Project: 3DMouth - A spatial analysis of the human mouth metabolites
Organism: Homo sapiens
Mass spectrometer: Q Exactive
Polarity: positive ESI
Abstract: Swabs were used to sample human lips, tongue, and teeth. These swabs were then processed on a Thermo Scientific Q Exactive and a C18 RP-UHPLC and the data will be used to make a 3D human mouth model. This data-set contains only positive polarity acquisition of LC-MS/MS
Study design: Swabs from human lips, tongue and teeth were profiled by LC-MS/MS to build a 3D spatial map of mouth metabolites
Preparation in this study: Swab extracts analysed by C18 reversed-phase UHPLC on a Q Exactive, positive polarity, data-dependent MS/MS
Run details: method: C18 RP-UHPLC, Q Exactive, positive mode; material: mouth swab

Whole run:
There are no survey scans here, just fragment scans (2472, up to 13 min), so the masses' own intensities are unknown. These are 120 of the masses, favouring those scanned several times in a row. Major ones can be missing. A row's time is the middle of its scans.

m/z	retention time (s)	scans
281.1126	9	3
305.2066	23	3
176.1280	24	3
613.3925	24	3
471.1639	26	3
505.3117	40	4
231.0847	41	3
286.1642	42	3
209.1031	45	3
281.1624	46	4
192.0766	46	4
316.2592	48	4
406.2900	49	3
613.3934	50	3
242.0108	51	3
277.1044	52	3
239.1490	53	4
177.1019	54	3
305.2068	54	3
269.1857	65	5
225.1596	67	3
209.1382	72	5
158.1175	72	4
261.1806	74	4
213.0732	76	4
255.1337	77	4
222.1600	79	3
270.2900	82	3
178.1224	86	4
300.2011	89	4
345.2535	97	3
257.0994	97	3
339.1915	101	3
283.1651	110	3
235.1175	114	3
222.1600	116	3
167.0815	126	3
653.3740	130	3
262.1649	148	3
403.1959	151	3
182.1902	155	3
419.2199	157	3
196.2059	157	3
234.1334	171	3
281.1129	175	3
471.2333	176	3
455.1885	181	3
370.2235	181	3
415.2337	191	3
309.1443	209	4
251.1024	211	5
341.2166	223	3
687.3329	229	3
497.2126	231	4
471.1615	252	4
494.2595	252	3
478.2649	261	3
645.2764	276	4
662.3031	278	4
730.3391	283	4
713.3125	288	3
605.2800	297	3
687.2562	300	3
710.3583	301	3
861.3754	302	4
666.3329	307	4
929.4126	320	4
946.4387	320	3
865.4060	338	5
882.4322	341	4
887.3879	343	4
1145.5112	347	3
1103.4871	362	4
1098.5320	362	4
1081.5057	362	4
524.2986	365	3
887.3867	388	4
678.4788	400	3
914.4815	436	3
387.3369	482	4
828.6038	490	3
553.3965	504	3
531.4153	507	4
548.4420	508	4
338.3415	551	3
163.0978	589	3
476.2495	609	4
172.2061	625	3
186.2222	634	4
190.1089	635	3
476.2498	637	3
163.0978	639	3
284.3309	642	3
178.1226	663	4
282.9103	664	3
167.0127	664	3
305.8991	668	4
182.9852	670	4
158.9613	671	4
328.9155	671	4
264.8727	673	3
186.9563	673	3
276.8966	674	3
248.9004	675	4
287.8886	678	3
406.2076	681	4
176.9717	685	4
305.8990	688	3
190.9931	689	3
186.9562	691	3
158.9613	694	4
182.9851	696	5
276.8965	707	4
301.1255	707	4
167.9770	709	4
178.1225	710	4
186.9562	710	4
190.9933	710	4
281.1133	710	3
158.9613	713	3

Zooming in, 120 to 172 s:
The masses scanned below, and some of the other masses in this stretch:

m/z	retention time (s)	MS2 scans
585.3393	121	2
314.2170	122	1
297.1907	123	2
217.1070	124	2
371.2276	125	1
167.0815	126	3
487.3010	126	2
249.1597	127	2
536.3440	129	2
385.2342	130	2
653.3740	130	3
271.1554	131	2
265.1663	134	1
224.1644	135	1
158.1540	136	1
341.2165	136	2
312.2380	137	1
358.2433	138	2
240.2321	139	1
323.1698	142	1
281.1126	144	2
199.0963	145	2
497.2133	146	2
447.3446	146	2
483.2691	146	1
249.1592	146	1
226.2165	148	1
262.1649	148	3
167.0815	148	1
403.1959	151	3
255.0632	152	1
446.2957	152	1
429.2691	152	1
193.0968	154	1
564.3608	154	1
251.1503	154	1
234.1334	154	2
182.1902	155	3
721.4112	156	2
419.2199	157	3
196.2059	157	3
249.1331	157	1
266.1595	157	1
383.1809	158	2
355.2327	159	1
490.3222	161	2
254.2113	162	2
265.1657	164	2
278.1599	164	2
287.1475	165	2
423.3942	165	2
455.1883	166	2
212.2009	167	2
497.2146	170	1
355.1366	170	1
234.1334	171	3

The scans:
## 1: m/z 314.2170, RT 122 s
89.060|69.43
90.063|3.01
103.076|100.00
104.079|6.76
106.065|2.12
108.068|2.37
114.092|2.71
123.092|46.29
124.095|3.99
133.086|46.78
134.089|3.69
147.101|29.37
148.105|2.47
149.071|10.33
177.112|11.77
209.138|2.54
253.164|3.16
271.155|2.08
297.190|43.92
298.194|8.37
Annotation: Likely formula C13H28O7 ([M+NH4]+, ion C13H32NO7+). Class: Organooxygen compounds.
Chance of each structure for C13H28O7 [M+NH4]+:
  50% hexaethylene glycol monomethyl ether, COCCOCCOCCOCCOCCOCCO
  50% something else

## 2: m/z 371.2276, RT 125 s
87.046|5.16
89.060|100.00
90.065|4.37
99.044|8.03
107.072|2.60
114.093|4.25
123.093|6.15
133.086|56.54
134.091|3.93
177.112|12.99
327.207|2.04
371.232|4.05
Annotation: C16H34O9, seen as [M+H]+; assigned to Octaethylene glycol, OCCOCCOCCOCCOCCOCCOCCOCCO.
Chance of each structure for C16H34O9 [M+H]+:
  91% Octaethylene glycol, OCCOCCOCCOCCOCCOCCOCCOCCO
  9% something else

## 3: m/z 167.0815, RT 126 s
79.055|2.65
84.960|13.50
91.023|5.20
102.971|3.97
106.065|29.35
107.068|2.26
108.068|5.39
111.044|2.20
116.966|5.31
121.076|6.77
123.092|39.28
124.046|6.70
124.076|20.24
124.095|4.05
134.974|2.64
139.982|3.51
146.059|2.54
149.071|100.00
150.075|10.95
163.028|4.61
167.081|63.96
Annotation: Likely formula C8H10N2O2 ([M+H]+, ion C8H11N2O2+).

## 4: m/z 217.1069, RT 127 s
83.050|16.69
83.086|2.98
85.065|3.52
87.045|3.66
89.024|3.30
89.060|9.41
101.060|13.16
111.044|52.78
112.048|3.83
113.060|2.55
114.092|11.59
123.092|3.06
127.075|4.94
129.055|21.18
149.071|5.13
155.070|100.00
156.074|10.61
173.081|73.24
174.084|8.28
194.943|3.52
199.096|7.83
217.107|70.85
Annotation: Ion formula C10H17O5+; adduct and structure open.

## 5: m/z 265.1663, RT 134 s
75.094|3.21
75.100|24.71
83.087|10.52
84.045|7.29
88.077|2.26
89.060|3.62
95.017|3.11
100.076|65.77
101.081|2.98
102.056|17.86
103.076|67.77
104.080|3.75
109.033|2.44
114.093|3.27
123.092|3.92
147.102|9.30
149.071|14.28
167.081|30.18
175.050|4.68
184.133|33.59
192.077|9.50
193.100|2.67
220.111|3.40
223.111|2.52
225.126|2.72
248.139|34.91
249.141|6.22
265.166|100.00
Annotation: Likely formula C13H20N4O2 ([M+H]+, ion C13H21N4O2+).

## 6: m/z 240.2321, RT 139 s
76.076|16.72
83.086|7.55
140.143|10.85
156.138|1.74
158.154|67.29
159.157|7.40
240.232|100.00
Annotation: Likely formula C15H29NO ([M+H]+, ion C15H30NO+).
Chance of each structure for C15H29NO [M+H]+:
  7% N-(2-cyclohexyloxypropyl)cyclohexanamine, CC(CNC1CCCCC1)OC1CCCCC1
  6% 1-(dicyclohexylamino)propan-2-ol, CC(O)CN(C1CCCCC1)C1CCCCC1
  6% N-(2-cyclohexyloxyethyl)-N-methylcyclohexanamine, CN(CCOC1CCCCC1)C1CCCCC1
  81% something else

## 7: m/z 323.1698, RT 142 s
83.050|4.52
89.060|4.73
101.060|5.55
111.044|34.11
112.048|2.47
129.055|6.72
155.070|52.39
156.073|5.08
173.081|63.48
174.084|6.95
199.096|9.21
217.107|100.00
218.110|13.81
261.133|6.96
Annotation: Ion formula C14H27O8+; adduct and structure open. Class: Fatty Acyls.

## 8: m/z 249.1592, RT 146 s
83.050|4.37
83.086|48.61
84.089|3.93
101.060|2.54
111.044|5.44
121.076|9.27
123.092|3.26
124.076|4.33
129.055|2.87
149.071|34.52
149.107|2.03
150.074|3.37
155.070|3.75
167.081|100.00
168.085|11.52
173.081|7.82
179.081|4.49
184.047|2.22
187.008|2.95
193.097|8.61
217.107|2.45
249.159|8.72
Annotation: Likely formula C14H20N2O2 ([M+H]+, ion C14H21N2O2+).

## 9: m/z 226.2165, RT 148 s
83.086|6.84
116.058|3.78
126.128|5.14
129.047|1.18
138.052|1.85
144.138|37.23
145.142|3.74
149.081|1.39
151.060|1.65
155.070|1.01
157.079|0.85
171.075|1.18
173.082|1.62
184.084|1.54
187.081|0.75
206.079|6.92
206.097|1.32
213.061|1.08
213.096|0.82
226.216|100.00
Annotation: Likely formula C14H27NO ([M+H]+, ion C14H28NO+). Class: Organonitrogen compounds.
Chance of each structure for C14H27NO [M+H]+:
  27% 2-(dicyclohexylamino)ethanol, OCCN(C1CCCCC1)C1CCCCC1
  5% N-cyclohexyloctanamide, CCCCCCCC(=O)NC1CCCCC1
  68% something else

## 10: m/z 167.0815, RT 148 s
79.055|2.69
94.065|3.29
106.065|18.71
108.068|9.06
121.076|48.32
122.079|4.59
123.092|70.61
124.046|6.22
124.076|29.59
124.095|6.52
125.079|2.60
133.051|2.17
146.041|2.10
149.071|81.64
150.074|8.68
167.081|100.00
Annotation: Ion formula C8H11N2O2+; adduct and structure open.

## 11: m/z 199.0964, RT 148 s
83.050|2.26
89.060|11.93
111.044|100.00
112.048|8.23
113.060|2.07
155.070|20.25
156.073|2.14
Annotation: Ion formula C10H15O4+; adduct and structure open.

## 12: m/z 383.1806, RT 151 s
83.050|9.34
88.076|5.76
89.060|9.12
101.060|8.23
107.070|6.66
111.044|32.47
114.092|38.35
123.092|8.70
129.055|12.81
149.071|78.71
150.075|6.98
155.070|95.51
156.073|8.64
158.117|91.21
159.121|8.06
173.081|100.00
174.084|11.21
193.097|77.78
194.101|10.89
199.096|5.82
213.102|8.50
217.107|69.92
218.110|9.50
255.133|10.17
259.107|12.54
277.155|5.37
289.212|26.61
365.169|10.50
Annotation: Likely formula C18H26N2O7 ([M+H]+, ion C18H27N2O7+).

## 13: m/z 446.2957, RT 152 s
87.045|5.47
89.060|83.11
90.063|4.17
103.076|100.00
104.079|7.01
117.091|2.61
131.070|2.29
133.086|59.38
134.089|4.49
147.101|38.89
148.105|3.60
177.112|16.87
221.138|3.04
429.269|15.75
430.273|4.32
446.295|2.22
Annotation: Likely formula C19H40O10 ([M+NH4]+, ion C19H44NO10+).
Chance of each structure for C19H40O10 [M+NH4]+:
  50% nonaethylene glycol monomethyl ether, COCCOCCOCCOCCOCCOCCOCCOCCOCCO
  50% something else

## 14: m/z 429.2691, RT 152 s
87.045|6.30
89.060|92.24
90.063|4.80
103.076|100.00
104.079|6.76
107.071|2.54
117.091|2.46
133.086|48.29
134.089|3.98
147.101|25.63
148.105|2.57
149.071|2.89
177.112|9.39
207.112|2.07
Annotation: Elutes with scan 13, and the two masses fit one molecule, C19H40O10, as [M+NH4]+ there and [M+H]+ here. [M+H]+ of C19H40O10, probably nonaethylene glycol monomethyl ether, COCCOCCOCCOCCOCCOCCOCCOCCOCCO.
Chance of each structure for C19H40O10 [M+H]+:
  76% nonaethylene glycol monomethyl ether, COCCOCCOCCOCCOCCOCCOCCOCCOCCO
  24% something else

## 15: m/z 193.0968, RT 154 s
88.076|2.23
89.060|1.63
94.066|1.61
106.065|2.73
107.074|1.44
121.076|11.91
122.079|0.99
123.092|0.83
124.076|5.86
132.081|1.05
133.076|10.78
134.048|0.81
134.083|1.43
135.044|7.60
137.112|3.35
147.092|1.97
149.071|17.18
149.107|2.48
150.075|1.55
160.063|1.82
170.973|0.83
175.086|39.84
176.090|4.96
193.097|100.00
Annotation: Ion formula C10H13N2O2+; adduct and structure open.

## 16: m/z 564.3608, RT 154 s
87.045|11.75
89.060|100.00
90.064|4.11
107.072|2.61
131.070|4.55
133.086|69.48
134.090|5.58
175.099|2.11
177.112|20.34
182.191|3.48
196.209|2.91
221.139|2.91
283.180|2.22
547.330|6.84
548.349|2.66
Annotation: Level 2: dodecaethylene glycol | C24H50O13 | [M+NH4]+ | O(CCOCCOCCOCCOCCOCCO)CCOCCOCCOCCOCCOCCO

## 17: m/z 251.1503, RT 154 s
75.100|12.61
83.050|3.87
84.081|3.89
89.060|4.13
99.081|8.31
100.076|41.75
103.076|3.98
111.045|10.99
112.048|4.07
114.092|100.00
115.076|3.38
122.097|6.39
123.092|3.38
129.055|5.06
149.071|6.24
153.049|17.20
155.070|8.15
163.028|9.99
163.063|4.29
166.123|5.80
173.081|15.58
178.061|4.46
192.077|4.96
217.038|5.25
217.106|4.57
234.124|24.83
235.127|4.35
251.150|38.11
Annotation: Ion formula probably C12H19N4O2+.

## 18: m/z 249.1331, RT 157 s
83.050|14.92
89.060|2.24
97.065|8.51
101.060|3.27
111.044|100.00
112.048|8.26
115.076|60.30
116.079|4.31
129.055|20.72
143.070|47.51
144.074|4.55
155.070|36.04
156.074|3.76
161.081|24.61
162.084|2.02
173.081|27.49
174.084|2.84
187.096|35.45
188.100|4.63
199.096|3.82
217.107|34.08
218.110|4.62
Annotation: Ion formula C11H21O6+; adduct and structure open.

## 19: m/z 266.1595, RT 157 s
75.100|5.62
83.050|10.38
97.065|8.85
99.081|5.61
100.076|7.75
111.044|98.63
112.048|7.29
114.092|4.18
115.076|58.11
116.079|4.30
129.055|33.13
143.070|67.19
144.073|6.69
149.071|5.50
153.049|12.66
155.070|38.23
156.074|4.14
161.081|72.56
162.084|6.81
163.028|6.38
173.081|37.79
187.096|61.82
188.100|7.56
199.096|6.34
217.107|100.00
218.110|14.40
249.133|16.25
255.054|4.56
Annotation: Likely formula C11H20O6 ([M+NH4]+, ion C11H24NO6+).
Chance of each structure for C11H20O6 [M+NH4]+:
  15% 6-O-[2-(2-hydroxyethoxy)ethyl] 1-O-methyl hexanedioate, COC(=O)CCCCC(=O)OCCOCCO (in silico)
  3% O=C(O)CCCCCC(=O)OCCOCCO (in silico)
  82% something else

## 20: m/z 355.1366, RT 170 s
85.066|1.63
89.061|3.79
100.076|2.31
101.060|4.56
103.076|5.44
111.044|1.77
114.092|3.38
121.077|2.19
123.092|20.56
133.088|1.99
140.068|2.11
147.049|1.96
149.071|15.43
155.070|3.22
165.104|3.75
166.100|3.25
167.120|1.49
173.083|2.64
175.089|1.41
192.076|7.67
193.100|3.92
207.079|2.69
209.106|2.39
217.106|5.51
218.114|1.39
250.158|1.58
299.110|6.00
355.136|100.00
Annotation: Ion formula probably C15H24NaO8+. Another ion of the same compound would help confirm this.

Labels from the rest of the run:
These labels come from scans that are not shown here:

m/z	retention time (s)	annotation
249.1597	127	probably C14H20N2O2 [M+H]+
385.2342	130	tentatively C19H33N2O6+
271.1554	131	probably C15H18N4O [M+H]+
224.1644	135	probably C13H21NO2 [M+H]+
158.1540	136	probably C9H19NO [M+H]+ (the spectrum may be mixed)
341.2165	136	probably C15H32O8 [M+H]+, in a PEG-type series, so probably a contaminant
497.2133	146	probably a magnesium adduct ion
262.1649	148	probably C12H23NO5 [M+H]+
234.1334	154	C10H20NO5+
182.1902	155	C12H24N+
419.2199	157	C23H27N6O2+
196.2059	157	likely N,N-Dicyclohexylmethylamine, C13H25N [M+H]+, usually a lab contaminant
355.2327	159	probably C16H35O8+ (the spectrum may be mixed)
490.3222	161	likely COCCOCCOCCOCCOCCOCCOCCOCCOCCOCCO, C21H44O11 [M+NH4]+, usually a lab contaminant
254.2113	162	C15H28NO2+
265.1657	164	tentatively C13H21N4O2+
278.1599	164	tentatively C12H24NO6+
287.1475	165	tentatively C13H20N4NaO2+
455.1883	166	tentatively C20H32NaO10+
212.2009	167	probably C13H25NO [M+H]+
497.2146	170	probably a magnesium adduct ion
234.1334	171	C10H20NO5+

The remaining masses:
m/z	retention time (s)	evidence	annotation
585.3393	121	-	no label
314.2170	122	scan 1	probably C13H28O7 [M+NH4]+, in a PEG-type series, so probably a contaminant
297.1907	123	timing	probably [M+H]+ of the molecule that gives 314.2170 (C13H28O7), in a PEG-type series, so probably a contaminant
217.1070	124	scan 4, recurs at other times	C10H17O5+ (perhaps background, or a peak's tail)
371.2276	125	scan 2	Octaethylene glycol, C16H34O9 [M+H]+, usually a lab contaminant
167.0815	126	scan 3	probably C8H10N2O2 [M+H]+
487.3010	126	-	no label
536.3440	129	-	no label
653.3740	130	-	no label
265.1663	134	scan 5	probably C13H20N4O2 [M+H]+
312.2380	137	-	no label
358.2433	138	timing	probably [M+NH4]+ of the molecule that gives 341.2165 (C15H32O8), in a PEG-type series, so probably a contaminant
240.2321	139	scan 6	probably C15H29NO [M+H]+
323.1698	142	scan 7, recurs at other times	C14H27O8+ (perhaps background, or a peak's tail)
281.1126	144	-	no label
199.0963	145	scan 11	C10H15O4+
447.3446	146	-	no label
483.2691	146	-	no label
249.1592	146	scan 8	probably C14H20N2O2 [M+H]+
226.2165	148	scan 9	probably C14H27NO [M+H]+
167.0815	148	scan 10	C8H11N2O2+
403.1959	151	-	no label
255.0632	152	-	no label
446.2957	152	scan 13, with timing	probably [M+NH4]+ of the molecule that gives 429.2691 (likely nonaethylene glycol monomethyl ether), usually a lab contaminant
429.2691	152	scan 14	likely nonaethylene glycol monomethyl ether, C19H40O10 [M+H]+, usually a lab contaminant
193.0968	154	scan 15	C10H13N2O2+
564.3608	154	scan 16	putatively dodecaethylene glycol, C24H50O13 [M+NH4]+, usually a lab contaminant
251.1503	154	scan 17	tentatively C12H19N4O2+
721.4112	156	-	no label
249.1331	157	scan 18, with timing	probably [M+H]+ of the molecule that gives 266.1595 (C11H20O6)
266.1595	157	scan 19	probably C11H20O6 [M+NH4]+
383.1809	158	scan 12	probably C18H26N2O7 [M+H]+
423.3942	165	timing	probably [2M+H]+ of the molecule that gives 212.2009 (C13H25NO)
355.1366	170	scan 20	tentatively C15H24NaO8+

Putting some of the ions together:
- At 122 s, 2 masses probably come from one molecule, C13H28O7, in a PEG-type series, so probably a contaminant: 314.2170 [M+NH4]+ and 297.1907 [M+H]+.
- At 136 s, 2 masses probably come from one molecule, C15H32O8, in a PEG-type series, so probably a contaminant: 341.2165 [M+H]+ and 358.2433 [M+NH4]+.
- At 152 s, 2 masses probably come from one molecule, likely nonaethylene glycol monomethyl ether (C19H40O10), usually a lab contaminant: 429.2691 [M+H]+ and 446.2957 [M+NH4]+.
- At 157 s, 2 masses probably come from one molecule, C11H20O6: 266.1595 [M+NH4]+ and 249.1331 [M+H]+.
- At 167 s, 2 masses probably come from one molecule, C13H25NO: 212.2009 [M+H]+ and 423.3942 [2M+H]+.